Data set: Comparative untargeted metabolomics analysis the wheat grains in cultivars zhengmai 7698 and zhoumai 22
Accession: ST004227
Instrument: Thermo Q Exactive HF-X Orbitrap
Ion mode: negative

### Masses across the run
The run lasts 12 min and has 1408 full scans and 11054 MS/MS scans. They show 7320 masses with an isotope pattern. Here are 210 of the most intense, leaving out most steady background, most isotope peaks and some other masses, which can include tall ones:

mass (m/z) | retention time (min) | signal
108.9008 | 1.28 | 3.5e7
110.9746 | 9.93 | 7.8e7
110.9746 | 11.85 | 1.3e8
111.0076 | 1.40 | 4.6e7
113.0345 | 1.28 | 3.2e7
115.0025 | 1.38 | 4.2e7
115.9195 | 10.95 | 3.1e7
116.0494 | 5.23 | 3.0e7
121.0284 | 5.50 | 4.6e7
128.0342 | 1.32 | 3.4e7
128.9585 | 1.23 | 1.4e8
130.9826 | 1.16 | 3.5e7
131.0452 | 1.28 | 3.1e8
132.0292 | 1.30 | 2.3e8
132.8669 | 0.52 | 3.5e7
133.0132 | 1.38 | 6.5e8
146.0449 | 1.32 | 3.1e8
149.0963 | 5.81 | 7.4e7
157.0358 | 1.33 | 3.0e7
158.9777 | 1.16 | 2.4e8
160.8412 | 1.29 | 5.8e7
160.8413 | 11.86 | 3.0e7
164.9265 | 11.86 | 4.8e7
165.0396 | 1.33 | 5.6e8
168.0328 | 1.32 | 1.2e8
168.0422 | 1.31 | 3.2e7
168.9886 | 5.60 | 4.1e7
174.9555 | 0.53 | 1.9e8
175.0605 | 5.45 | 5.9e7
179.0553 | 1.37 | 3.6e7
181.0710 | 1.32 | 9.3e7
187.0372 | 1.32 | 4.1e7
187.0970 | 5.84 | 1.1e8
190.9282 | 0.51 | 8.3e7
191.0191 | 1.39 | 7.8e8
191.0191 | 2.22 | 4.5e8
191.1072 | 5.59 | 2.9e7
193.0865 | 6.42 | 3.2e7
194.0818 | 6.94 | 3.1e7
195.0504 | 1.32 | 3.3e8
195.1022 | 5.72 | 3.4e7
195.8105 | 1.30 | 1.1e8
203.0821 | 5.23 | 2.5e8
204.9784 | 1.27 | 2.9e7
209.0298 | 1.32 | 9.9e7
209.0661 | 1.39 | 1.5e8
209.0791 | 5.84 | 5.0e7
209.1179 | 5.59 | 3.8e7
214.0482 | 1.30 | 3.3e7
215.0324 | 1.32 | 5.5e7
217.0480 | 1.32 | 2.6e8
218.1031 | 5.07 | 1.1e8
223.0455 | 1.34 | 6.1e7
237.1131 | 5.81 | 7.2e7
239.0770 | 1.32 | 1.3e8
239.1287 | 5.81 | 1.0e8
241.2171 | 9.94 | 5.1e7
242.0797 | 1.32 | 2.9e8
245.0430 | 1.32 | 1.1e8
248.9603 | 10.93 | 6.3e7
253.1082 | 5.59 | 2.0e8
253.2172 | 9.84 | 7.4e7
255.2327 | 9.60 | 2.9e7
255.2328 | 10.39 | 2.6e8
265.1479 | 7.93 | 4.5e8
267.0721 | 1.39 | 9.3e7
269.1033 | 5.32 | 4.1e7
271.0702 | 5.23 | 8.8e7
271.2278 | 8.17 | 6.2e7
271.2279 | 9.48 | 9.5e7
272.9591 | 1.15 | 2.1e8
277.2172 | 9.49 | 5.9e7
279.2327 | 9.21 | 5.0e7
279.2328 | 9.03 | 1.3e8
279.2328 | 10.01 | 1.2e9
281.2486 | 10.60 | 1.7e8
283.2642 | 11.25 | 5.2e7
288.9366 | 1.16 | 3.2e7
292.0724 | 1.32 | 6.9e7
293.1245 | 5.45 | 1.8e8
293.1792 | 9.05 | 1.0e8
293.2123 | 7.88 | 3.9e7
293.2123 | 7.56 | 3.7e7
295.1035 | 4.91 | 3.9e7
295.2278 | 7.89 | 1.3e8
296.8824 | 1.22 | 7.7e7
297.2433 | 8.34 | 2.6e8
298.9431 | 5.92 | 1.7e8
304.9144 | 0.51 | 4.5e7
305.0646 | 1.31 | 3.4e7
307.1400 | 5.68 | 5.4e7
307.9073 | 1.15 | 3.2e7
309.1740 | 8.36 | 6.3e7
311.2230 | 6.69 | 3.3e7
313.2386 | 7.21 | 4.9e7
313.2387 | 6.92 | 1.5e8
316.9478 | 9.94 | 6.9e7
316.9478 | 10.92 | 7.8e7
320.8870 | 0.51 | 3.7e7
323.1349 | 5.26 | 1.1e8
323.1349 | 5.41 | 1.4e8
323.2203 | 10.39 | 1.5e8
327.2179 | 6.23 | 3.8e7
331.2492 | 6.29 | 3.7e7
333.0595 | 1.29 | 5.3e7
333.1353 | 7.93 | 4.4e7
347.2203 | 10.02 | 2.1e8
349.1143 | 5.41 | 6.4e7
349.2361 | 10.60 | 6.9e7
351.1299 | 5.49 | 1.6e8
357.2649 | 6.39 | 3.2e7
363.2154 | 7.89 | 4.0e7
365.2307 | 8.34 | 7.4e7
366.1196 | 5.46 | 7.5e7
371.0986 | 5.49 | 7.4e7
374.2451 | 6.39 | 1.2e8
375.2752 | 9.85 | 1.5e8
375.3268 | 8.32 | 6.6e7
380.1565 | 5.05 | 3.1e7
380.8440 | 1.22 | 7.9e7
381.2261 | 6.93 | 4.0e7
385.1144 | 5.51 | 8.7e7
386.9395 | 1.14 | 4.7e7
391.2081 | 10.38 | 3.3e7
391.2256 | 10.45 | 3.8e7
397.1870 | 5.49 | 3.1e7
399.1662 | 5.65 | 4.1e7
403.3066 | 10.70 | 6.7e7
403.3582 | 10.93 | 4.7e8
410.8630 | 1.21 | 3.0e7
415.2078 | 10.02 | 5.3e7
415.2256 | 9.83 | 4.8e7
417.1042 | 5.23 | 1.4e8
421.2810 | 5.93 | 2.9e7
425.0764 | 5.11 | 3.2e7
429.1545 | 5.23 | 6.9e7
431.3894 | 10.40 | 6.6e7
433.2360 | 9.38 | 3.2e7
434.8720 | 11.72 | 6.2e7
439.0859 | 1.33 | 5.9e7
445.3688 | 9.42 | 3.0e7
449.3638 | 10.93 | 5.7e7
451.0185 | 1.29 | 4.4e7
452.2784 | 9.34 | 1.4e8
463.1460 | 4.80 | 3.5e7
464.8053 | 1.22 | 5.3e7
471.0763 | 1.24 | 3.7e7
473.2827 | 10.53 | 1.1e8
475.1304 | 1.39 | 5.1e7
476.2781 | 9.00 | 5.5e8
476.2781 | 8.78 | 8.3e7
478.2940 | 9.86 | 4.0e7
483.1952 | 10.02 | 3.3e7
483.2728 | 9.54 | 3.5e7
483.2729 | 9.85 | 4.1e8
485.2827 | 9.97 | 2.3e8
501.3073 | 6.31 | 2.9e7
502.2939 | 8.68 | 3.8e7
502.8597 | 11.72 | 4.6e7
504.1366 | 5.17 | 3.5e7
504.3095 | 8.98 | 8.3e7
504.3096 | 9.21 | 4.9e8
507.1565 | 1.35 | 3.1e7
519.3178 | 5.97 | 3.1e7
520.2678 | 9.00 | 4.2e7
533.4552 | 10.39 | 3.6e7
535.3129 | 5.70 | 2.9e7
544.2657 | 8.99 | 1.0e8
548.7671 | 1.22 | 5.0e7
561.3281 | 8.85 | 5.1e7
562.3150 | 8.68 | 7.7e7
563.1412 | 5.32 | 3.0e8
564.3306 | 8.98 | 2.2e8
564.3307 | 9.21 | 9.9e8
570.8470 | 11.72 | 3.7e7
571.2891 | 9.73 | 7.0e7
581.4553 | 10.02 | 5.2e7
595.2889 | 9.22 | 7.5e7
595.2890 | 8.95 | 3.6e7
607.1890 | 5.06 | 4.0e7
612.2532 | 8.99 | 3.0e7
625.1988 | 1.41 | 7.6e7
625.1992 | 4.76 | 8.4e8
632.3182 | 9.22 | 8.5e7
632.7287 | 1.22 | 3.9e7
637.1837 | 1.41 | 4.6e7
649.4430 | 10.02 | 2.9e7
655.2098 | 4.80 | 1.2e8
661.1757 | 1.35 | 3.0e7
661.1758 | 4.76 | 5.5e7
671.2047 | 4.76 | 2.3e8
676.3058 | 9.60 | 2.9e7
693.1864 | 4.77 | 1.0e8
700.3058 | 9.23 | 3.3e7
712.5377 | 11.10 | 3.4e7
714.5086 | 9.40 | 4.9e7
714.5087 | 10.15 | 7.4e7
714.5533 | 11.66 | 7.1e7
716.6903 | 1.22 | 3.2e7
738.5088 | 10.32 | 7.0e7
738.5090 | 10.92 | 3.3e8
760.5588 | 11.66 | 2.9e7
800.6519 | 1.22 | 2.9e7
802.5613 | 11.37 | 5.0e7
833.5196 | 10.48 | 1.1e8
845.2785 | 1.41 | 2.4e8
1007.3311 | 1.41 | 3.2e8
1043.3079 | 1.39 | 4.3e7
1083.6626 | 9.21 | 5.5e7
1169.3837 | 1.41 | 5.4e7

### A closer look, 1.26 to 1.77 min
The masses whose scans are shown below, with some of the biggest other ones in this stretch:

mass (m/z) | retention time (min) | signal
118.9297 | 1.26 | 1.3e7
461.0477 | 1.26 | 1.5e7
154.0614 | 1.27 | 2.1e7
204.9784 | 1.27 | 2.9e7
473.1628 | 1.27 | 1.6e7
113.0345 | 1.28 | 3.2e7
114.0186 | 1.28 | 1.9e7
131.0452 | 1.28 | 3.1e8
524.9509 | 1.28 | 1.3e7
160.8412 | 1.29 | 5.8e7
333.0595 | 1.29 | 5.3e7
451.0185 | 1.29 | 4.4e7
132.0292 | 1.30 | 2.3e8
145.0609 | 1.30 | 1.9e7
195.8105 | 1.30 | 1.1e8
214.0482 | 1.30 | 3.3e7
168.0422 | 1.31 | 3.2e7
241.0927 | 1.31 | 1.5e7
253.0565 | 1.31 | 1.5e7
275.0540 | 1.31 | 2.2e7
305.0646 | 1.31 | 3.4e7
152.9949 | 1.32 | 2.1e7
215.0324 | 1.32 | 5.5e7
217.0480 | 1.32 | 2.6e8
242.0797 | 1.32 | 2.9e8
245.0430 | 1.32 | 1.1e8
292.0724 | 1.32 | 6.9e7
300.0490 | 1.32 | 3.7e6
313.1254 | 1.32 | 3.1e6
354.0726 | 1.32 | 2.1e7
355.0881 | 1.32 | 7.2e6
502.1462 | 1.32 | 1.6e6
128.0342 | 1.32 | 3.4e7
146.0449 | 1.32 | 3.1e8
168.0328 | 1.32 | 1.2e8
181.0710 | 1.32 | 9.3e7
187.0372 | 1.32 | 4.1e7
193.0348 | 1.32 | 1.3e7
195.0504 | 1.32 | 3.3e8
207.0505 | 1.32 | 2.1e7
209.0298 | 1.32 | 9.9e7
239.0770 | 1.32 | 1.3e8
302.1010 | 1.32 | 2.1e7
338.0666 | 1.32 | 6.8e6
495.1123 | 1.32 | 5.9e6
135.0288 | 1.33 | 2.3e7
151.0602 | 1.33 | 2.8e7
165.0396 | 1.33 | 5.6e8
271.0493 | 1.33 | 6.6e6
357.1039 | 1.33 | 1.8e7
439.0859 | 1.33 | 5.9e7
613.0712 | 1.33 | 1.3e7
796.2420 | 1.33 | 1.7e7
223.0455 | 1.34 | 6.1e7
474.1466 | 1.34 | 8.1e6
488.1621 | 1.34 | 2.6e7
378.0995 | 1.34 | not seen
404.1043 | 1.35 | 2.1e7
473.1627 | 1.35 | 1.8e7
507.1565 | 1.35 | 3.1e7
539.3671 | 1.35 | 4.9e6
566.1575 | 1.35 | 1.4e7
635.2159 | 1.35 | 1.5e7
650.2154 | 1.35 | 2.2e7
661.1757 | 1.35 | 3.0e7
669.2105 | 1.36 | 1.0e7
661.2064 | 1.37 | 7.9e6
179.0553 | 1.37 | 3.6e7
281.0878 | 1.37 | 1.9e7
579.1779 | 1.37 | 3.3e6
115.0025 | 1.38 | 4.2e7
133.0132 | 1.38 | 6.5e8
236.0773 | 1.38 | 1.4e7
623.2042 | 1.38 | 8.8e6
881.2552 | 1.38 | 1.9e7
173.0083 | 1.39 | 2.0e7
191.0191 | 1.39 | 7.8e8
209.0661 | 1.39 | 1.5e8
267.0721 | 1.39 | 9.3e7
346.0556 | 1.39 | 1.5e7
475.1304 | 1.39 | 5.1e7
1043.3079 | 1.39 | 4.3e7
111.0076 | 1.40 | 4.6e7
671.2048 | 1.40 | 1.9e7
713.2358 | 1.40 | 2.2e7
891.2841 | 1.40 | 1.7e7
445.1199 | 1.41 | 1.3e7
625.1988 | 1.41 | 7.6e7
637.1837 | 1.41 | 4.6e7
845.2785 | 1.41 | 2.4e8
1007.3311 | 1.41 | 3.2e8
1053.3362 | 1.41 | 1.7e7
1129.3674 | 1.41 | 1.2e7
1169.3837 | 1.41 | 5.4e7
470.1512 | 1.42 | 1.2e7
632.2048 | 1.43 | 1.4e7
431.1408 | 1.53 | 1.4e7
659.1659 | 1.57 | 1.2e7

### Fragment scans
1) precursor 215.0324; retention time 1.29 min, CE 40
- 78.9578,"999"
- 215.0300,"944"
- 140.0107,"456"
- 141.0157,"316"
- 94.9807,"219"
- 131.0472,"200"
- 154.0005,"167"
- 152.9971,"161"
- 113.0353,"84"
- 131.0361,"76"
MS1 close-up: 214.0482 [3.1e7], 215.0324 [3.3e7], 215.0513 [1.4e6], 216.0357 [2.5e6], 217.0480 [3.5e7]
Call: Tentative composition C5H12O7P-.

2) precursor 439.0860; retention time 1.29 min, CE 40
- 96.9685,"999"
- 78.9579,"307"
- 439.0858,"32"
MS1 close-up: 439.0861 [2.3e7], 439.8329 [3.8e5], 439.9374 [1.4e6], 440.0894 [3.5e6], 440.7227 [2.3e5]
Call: Tentative composition C12H24O15P-. Estimated probability 0.67.
Annotated peaks: 439.0858 = precursor; 96.9685 = H2O4P-; 78.9579 = O3P-

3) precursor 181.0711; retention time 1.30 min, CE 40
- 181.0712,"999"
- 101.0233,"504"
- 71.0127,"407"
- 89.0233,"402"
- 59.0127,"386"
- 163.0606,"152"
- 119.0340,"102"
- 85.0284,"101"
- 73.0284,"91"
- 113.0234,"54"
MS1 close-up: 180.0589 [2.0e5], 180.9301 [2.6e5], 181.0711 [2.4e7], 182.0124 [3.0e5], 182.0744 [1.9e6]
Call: C6H14O6, [M-H]-: Mannitol or an isomer (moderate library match). OCC(O)C(O)C(O)C(O)CO No standard was run, so an isomer is possible.
Annotated peaks: 181.0712 = precursor; 163.0606 = C6H11O5- (loss of H2O); 119.0340 = C4H7O4- (loss of C2H6O2); 113.0234 = C5H5O3-; 101.0233 = C4H5O3-; 89.0233 = C3H5O3- (loss of C3H8O3); 85.0284 = C4H5O2-; 73.0284 = C3H5O2-; 71.0127 = C3H3O2-; 59.0127 = C2H3O2-

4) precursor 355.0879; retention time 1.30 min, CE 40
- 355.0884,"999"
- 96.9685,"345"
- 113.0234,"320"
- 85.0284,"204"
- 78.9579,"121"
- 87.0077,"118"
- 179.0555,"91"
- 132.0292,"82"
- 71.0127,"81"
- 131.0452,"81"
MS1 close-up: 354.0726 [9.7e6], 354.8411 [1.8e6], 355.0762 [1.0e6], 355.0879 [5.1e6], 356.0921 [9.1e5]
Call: Precursor loses C6H8O6 to 179.0555.

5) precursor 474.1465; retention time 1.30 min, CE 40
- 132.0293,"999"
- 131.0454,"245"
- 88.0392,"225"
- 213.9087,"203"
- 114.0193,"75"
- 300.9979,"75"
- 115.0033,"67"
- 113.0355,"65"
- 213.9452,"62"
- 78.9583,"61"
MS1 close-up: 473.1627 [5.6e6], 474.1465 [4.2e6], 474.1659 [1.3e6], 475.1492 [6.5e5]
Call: Unassigned.

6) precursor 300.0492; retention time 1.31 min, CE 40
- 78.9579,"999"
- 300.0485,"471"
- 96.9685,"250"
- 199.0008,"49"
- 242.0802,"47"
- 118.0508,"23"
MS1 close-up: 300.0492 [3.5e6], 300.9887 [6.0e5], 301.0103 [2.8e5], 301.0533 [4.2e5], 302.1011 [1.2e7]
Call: Tentatively N-Acetyl-D-Glucosamine 6-Phosphate, CC(=O)NC1C(O)OC(COP(=O)(O)O)C(O)C1O (C8H16NO9P, [M-H]-). Estimated probability 0.60.
Candidates for C8H16NO9P [M-H]-, with the chance of each: N-Acetyl-D-Glucosamine 6-Phosphate, CC(=O)NC1C(O)OC(COP(=O)(O)O)C(O)C1O (60%); CC(=O)NC(C=O)C(O)C(O)C(O)COP(=O)(O)O (7%); none of these (33%)
Annotated peaks: 300.0485 = precursor; 199.0008 = C4H8O7P-; 96.9685 = H2O4P-; 78.9579 = O3P-

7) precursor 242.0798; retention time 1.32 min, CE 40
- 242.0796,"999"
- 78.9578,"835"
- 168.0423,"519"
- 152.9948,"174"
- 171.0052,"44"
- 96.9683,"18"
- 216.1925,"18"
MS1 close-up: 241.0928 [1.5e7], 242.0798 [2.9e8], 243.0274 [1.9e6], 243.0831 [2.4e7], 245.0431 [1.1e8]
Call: Ion formula C7H17NO6P-; adduct and structure open. Estimated probability 1.00.
Annotated peaks: 242.0796 = precursor; 171.0052 = C3H8O6P- (loss of C4H9N); 168.0423 = C4H11NO4P- (loss of C3H6O2); 152.9948 = C3H6O5P- (loss of C4H11NO); 78.9578 = O3P-

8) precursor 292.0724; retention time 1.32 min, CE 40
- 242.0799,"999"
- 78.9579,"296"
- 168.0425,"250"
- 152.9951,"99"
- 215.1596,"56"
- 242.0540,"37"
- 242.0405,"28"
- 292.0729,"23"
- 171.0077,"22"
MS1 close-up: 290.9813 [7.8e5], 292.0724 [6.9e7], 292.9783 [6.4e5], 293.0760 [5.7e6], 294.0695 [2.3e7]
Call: Ion formula C8H20ClNO6P-; adduct and structure open.

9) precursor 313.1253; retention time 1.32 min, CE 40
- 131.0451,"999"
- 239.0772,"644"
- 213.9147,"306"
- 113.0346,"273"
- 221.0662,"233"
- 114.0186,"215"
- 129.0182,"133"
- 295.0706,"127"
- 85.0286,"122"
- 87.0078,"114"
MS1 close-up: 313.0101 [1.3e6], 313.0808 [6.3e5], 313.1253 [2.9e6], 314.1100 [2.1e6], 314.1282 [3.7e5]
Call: No confident match or formula.

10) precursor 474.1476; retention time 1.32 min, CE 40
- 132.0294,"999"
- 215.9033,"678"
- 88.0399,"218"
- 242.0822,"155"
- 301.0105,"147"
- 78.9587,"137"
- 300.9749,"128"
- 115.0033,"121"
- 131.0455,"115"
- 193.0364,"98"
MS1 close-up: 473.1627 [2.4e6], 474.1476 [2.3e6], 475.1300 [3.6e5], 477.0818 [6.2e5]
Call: Unassigned.

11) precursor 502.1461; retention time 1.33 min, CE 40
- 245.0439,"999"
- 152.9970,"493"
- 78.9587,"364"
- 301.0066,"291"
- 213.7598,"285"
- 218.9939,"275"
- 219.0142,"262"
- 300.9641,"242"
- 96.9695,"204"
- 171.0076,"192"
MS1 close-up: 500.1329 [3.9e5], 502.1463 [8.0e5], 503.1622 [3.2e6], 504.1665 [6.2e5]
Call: Unassigned.

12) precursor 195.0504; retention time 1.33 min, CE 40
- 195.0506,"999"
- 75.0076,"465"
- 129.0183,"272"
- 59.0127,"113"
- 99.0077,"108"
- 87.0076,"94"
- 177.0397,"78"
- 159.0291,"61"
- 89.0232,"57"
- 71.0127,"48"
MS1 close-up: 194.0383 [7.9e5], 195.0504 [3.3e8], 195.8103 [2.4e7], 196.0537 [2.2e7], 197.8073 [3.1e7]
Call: Level 3: C6H12O7 | [M-H]- | Gluconic acid or isomer | O=C(O)C(O)C(O)C(O)C(O)CO.
Annotated peaks: 195.0506 = precursor; 177.0397 = C6H9O6- (loss of H2O); 159.0291 = C6H7O5- (loss of 2 H2O); 129.0183 = C5H5O4-; 99.0077 = C4H3O3-; 89.0232 = C3H5O3-; 87.0076 = C3H3O3-; 75.0076 = C2H3O3-; 71.0127 = C3H3O2-; 59.0127 = C2H3O2-

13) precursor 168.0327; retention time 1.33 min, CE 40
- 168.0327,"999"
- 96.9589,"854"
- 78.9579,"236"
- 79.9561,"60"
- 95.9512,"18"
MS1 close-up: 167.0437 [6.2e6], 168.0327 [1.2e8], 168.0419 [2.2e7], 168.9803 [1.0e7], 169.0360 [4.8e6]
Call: Likely inorganic or metal-containing ion. Estimated probability 0.80.

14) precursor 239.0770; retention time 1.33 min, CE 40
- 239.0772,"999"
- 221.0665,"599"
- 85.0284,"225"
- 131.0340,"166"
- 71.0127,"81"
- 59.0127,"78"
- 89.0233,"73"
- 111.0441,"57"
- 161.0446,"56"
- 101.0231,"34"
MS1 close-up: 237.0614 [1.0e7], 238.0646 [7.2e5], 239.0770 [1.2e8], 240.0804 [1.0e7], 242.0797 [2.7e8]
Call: Precursor loses C6H12O6 to 59.0127.

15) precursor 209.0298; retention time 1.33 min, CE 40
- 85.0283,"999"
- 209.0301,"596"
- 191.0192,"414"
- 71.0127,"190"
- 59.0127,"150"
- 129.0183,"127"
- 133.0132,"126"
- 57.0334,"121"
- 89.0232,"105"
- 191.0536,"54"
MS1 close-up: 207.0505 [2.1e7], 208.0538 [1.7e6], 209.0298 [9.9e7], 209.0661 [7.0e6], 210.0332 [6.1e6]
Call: Mucic acid, C6H10O8, [M-H]-, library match (level 2). SMILES C(=O)(O)C(O)C(O)C(O)C(O)C(=O)O.
Annotated peaks: 209.0301 = precursor; 191.0192 = C6H7O7- (loss of H2O); 133.0132 = C4H5O5- (piece *C(O)C(O)C(O)C(=O)O); 129.0183 = C5H5O4- (loss of CH4O4); 89.0232 = C3H5O3-; 85.0283 = C4H5O2-; 71.0127 = C3H3O2-; 59.0127 = C2H3O2- acetate or sugar cross-ring ion; 57.0334 = C3H5O-

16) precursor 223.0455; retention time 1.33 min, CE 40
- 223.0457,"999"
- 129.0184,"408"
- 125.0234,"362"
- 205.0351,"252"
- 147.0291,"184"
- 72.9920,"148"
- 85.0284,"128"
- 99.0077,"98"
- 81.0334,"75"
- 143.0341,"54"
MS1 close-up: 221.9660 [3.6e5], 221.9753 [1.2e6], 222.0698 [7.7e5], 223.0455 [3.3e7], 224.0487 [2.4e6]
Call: Ion C7H11O8-, likely [M-H]- of C7H12O8; structure open. Estimated probability 1.00.
Candidates for C7H12O8 [M-H]-, with the chance of each: 2,3,4,5-tetrahydroxyheptanedioic acid, O=C(O)CC(O)C(O)C(O)C(O)C(=O)O (13%); 2,3,4,6-tetrahydroxyheptanedioic acid, O=C(O)C(O)CC(O)C(O)C(O)C(=O)O (in silico) (12%); 3-(1,2-dihydroxyethyl)-2,4-dihydroxypentanedioic acid, O=C(O)C(O)C(C(O)CO)C(O)C(=O)O (5%); 2,3,4,5-tetrahydroxy-5-(3-hydroxyoxiran-2-yl)pentanoic acid, O=C(O)C(O)C(O)C(O)C(O)C1OC1O (4%); none of these (66%)
Annotated peaks: 223.0457 = precursor; 147.0291 = C5H7O5- (loss of C2H4O3); 143.0341 = C6H7O4- (loss of CH4O4); 129.0184 = C5H5O4- (loss of C2H6O4); 125.0234 = C6H5O3-; 99.0077 = C4H3O3-; 85.0284 = C4H5O2-; 81.0334 = C5H5O-; 72.9920 = C2HO3-

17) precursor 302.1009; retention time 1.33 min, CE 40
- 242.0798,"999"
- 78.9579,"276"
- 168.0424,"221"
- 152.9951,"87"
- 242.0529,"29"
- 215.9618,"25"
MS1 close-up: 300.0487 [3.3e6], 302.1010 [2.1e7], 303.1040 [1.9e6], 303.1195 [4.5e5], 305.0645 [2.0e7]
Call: Ion formula C9H21NO8P-; adduct and structure open.

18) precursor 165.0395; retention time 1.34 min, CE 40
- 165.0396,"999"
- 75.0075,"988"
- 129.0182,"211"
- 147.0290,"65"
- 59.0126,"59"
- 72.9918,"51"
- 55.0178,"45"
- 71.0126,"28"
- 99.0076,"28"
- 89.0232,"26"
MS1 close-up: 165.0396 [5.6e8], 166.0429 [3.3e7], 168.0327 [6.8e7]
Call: [M-H]- of C5H10O6, probably Xylonic acid, O=C(O)C(O)C(O)C(O)CO. Estimated probability 0.79.
Candidates for C5H10O6 [M-H]-, with the chance of each: Xylonic acid, O=C(O)C(O)C(O)C(O)CO (79%); none of these (21%)
Annotated peaks: 165.0396 = precursor; 147.0290 = C5H7O5- (loss of H2O); 129.0182 = C5H5O4- (loss of 2 H2O); 75.0075 = C2H3O3- (loss of C3H6O3); 72.9918 = C2HO3- (loss of C3H8O3); 59.0126 = C2H3O2- acetate or sugar cross-ring ion; 55.0178 = C3H3O-

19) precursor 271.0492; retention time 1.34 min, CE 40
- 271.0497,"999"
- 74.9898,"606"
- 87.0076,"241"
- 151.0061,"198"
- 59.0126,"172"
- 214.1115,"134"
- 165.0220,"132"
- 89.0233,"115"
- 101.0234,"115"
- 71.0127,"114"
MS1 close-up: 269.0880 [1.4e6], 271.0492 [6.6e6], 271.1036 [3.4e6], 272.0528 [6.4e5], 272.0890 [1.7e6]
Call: Candidate ion formulas, none certain: C8H15O8S- 0.43.

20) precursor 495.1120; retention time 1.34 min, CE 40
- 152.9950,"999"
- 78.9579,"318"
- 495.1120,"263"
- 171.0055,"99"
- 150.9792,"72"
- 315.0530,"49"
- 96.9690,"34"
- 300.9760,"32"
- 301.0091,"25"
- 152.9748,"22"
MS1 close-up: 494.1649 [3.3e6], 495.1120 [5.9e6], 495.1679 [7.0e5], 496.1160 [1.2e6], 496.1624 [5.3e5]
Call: Ion C15H28O16P-, likely [M-H]- of C15H29O16P; structure open. Estimated probability 0.96.
Annotated peaks: 495.1120 = precursor; 171.0055 = C3H8O6P-; 152.9950 = C3H6O5P-; 150.9792 = C3H4O5P-; 78.9579 = O3P-

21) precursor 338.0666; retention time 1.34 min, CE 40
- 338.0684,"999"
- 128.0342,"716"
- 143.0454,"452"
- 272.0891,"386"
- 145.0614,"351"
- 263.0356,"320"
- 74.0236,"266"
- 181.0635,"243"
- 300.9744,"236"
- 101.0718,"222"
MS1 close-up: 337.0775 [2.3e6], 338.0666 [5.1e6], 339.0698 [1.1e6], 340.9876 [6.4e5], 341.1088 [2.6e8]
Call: Unassigned.

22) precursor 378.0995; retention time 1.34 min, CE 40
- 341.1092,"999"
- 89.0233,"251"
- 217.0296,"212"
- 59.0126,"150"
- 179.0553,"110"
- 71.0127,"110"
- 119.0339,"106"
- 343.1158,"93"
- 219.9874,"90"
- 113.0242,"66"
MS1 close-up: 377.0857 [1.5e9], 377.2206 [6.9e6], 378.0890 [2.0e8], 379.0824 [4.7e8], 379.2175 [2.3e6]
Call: Unassigned.

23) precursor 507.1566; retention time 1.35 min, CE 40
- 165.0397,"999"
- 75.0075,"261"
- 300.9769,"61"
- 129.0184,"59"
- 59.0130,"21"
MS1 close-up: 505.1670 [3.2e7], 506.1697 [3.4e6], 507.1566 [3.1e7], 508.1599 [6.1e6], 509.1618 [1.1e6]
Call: Tentative composition C17H31O17-. This ion alone may not settle the call. Estimated probability 0.83.
Annotated peaks: 165.0397 = C5H9O6-; 129.0184 = C5H5O4-; 75.0075 = C2H3O3-

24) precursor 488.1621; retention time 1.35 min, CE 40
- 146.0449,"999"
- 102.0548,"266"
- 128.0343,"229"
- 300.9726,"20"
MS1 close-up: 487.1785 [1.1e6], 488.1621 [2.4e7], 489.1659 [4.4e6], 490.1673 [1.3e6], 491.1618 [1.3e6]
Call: Unassigned.

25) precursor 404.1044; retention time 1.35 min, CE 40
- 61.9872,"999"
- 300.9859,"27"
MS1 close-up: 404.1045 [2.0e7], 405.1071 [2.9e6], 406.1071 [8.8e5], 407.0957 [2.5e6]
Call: Tentative composition C12H22NO14-. Estimated probability 0.52.

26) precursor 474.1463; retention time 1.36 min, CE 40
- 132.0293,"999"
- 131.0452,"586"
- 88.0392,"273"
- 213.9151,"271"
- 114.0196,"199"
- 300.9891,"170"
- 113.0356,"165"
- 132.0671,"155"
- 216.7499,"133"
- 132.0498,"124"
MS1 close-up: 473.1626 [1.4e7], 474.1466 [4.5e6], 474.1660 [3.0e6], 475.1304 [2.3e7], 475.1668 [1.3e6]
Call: No annotation.

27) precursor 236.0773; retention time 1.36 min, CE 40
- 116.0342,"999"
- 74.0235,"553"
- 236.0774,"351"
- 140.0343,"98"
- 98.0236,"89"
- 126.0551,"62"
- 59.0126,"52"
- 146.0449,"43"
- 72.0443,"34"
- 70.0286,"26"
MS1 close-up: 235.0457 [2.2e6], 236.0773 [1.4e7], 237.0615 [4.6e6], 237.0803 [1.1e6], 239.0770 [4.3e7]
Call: Ion C8H14NO7-, likely [M-H]- of C8H15NO7; structure open. Estimated probability 0.99.
Candidates for C8H15NO7 [M-H]-, with the chance of each: N-acetyl-glucosaminic acid, CC(=O)NC(C(=O)O)C(O)C(O)C(O)CO (37%); NC(C(=O)O)C1OC(CO)C(O)C(O)C1O (7%); O=C(O)CNC1OC(CO)C(O)C(O)C1O (7%); none of these (49%)
Annotated peaks: 236.0774 = precursor; 146.0449 = C5H8NO4- (loss of C3H6O3); 140.0343 = C6H6NO3-; 126.0551 = C6H8NO2-; 116.0342 = C4H6NO3-; 98.0236 = C4H4NO2-; 74.0235 = C2H4NO2-; 59.0126 = C2H3O2-

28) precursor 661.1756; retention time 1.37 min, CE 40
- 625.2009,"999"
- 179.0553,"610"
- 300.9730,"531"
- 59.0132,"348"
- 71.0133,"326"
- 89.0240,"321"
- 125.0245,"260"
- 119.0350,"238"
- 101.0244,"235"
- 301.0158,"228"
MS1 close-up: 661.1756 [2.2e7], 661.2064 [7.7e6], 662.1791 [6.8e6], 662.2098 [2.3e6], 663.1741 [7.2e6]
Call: Tentative composition C25H38ClO18-. Estimated probability 0.69.
Annotated peaks: 300.9730 = C11H6ClO8-; 179.0553 = C6H11O6-; 125.0245 = C6H5O3-; 119.0350 = C4H7O4-; 101.0244 = C4H5O3-; 89.0240 = C3H5O3-; 71.0133 = C3H3O2-; 59.0132 = C2H3O2-

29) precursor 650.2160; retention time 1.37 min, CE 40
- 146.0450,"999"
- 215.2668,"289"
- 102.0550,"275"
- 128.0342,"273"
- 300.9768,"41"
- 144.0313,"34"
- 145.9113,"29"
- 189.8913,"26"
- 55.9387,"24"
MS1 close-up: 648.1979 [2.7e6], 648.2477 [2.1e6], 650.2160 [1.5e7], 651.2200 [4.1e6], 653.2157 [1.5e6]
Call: Unknown.

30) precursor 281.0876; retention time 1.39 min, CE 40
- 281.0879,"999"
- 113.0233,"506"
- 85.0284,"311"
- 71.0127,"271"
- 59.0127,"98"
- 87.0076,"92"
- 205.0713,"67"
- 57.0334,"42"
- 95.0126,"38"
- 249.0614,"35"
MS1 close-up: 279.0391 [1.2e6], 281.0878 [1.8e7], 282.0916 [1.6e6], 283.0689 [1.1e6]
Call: No confident match or formula.

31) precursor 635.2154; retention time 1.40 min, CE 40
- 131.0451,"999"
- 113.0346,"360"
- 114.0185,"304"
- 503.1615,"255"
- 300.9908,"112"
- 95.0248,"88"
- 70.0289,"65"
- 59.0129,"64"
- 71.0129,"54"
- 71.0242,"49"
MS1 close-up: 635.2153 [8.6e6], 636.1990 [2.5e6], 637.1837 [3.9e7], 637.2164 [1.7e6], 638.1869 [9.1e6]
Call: Candidate ion formulas, none certain: C35H31N4O8- 0.09.

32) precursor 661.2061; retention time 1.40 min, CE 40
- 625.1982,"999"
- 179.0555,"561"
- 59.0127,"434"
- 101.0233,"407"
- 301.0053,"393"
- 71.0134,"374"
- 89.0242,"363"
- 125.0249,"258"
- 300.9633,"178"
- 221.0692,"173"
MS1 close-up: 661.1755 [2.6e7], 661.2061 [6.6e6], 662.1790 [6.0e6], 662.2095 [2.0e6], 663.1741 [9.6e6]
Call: Unknown. The spectrum may be mixed.

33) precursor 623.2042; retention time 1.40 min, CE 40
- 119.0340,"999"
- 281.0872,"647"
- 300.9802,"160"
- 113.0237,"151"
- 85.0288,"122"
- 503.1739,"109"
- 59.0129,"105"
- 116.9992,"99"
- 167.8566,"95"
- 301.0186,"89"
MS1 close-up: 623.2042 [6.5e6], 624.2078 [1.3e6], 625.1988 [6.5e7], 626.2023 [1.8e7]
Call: Tentative composition C22H39O20-. Estimated probability 0.64.
Candidates for C21H38O18 [M+HCOO]-, with the chance of each: CC1(O)OC(C(O)CO)C(O)C(OC2OC(CO)C(O)C(O)C2O)C1OC1OC(C(O)CO)C(O)C(O)C1O (35%); none of these (65%)
Annotated peaks: 301.0186 = C11H9O10-; 119.0340 = C4H7O4-; 113.0237 = C5H5O3-; 85.0288 = C4H5O2-; 59.0129 = C2H3O2-

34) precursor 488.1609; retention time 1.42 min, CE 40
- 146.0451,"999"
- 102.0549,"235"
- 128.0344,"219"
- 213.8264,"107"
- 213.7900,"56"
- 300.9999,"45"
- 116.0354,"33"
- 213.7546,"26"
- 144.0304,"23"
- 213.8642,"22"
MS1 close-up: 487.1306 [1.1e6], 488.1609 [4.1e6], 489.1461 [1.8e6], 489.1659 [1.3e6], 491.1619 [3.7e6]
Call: Unassigned.

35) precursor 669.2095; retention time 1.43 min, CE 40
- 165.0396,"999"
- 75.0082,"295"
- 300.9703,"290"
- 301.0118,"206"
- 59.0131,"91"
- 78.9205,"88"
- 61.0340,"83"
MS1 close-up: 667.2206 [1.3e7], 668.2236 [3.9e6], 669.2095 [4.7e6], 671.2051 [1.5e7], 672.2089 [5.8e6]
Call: Not annotated.

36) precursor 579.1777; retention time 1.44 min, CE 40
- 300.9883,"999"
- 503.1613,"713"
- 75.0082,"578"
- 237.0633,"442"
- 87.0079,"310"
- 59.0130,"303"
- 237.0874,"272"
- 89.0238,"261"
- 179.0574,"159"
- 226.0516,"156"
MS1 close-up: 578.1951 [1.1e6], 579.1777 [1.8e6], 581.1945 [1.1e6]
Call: Tentative composition C20H35O19-. This ion alone may not settle the call. Estimated probability 0.65.
Annotated peaks: 89.0238 = C3H5O3-; 87.0079 = C3H3O3-; 75.0082 = C2H3O3-; 59.0130 = C2H3O2-

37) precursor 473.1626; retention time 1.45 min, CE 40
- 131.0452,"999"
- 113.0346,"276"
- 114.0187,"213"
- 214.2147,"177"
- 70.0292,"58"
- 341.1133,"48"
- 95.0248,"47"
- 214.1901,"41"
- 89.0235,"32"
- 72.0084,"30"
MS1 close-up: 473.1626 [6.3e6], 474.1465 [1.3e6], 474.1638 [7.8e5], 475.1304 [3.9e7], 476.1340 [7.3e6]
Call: Unknown.

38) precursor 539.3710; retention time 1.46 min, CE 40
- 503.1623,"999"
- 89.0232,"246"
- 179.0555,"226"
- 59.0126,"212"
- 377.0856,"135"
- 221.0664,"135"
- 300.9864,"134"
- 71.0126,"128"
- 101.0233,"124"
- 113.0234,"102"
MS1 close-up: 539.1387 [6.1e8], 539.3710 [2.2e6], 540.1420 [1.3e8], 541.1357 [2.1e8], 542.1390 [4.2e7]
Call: Unknown. The spectrum may be mixed.

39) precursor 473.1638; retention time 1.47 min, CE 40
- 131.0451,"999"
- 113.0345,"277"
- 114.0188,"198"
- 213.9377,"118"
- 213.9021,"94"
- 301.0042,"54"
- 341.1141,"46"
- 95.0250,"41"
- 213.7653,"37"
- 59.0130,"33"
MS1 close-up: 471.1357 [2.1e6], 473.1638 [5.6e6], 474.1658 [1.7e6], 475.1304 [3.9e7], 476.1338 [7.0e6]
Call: Candidate ion formulas, none certain: C17H33N2O9S2- 0.09.

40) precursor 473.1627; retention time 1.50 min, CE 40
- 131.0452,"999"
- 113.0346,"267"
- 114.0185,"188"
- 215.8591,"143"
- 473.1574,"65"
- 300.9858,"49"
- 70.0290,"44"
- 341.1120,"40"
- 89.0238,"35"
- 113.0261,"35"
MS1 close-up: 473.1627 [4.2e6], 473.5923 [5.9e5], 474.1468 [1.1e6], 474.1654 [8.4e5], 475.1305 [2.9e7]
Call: Not annotated.

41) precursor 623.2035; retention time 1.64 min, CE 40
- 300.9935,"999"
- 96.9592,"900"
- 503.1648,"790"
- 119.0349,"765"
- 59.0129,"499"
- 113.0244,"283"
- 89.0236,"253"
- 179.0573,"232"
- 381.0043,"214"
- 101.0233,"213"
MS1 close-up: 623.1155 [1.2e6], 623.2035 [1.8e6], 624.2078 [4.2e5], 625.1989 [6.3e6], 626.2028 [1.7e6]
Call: No annotation.

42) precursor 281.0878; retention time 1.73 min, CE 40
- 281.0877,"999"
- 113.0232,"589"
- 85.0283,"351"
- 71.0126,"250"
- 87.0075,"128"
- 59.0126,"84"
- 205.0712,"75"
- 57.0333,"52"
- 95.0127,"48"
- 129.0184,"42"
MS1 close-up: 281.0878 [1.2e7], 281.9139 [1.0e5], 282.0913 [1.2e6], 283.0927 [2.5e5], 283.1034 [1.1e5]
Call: No annotation.

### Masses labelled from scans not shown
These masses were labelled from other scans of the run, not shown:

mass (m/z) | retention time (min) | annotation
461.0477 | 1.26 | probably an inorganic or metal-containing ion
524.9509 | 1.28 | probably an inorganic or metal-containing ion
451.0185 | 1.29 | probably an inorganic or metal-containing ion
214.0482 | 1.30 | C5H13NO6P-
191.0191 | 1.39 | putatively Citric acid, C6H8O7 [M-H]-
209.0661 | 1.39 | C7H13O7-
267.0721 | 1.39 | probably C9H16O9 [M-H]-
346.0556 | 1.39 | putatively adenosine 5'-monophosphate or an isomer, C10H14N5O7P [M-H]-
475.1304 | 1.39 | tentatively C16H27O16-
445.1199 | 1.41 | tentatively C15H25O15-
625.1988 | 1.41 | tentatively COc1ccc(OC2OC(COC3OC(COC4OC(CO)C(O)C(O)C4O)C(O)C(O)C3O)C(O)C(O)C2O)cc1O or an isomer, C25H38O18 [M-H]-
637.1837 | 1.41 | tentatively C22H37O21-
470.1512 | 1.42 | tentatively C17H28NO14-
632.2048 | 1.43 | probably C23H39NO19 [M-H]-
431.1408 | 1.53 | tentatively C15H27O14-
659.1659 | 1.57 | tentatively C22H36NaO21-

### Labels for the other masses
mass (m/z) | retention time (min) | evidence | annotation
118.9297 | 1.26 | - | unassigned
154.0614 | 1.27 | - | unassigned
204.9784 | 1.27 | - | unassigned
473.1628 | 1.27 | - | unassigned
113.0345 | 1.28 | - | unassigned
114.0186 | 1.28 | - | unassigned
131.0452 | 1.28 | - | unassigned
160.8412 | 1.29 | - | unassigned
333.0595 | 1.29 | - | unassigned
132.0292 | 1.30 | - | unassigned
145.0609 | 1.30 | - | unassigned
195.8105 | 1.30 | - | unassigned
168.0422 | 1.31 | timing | probably an in-source fragment of the molecule that gives 242.0797 (C7H17NO6P-)
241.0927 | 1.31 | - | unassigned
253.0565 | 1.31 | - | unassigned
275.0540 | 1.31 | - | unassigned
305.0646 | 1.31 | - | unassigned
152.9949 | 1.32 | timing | probably an in-source fragment of the molecule that gives 242.0797 (C7H17NO6P-)
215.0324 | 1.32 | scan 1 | tentatively C5H12O7P-
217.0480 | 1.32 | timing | probably [M+Cl]- of the molecule that gives 181.0710 (tentatively Mannitol or an isomer)
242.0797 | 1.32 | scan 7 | C7H17NO6P-
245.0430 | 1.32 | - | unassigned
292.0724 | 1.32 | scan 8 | probably C8H20ClNO6P-
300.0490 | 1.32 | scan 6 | tentatively N-Acetyl-D-Glucosamine 6-Phosphate, C8H16NO9P [M-H]-
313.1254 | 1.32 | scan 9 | unassigned
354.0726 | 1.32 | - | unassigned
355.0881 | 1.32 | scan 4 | unassigned
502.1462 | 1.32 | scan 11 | unassigned
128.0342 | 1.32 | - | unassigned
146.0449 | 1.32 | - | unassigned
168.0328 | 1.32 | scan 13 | probably an inorganic or metal-containing ion
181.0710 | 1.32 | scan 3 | tentatively Mannitol or an isomer, C6H14O6 [M-H]-
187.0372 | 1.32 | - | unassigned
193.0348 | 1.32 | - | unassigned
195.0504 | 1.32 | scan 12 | tentatively Gluconic acid or an isomer, C6H12O7 [M-H]-
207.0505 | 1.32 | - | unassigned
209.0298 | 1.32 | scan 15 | putatively Mucic acid, C6H10O8 [M-H]-
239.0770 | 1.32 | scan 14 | unassigned
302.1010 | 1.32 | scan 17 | probably C9H21NO8P-
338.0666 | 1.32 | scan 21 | unassigned
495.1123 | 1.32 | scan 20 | probably C15H29O16P [M-H]-
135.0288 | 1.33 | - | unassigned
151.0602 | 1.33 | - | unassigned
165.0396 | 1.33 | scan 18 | likely Xylonic acid, C5H10O6 [M-H]-
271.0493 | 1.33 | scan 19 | unassigned
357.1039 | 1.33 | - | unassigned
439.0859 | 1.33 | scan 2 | tentatively C12H24O15P-
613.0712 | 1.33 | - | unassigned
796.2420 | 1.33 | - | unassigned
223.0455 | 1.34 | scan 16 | probably C7H12O8 [M-H]-
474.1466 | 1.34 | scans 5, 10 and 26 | unassigned
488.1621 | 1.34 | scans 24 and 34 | unassigned
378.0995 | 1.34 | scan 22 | unassigned
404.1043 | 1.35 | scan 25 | tentatively C12H22NO14-
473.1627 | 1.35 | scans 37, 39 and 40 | unassigned
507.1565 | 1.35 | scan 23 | tentatively C17H31O17-
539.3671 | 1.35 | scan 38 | unassigned
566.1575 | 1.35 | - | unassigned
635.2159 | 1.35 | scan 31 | unassigned
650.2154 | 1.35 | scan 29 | unassigned
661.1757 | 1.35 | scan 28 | tentatively C25H38ClO18-
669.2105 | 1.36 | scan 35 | unassigned
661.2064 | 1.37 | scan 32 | unassigned
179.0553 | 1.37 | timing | probably an in-source fragment of the molecule that gives 661.1757 (tentatively C25H38ClO18-)
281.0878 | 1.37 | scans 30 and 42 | unassigned
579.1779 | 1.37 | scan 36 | tentatively C20H35O19-
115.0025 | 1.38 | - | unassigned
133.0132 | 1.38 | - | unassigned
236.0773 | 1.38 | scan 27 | probably C8H15NO7 [M-H]-
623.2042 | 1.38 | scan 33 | tentatively C22H39O20-
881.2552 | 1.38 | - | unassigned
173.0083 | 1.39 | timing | probably [M-H-H2O]- of the molecule that gives 191.0191 (putatively Citric acid)
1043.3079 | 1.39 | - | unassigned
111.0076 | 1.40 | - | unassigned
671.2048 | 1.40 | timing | probably [M+HCOO]- of the molecule that gives 625.1988 (C25H38O18)
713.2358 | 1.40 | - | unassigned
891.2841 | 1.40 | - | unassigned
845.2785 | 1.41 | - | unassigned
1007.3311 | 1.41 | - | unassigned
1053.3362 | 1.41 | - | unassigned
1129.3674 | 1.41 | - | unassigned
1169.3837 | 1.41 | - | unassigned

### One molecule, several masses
- At 1.32 min, 2 masses probably come from one molecule, tentatively Mannitol or an isomer (C6H14O6): 181.0710 [M-H]- and 217.0480 [M+Cl]-.
- At 1.39 min, 2 masses probably come from one molecule, putatively Citric acid (C6H8O7): 191.0191 [M-H]- and 173.0083 [M-H-H2O]-.
- At 1.41 min, 2 masses probably come from one molecule, tentatively COc1ccc(OC2OC(COC3OC(COC4OC(CO)C(O)C(O)C4O)C(O)C(O)C3O)C(O)C(O)C2O)cc1O or an isomer (C25H38O18): 625.1988 [M-H]- and 671.2048 [M+HCOO]-.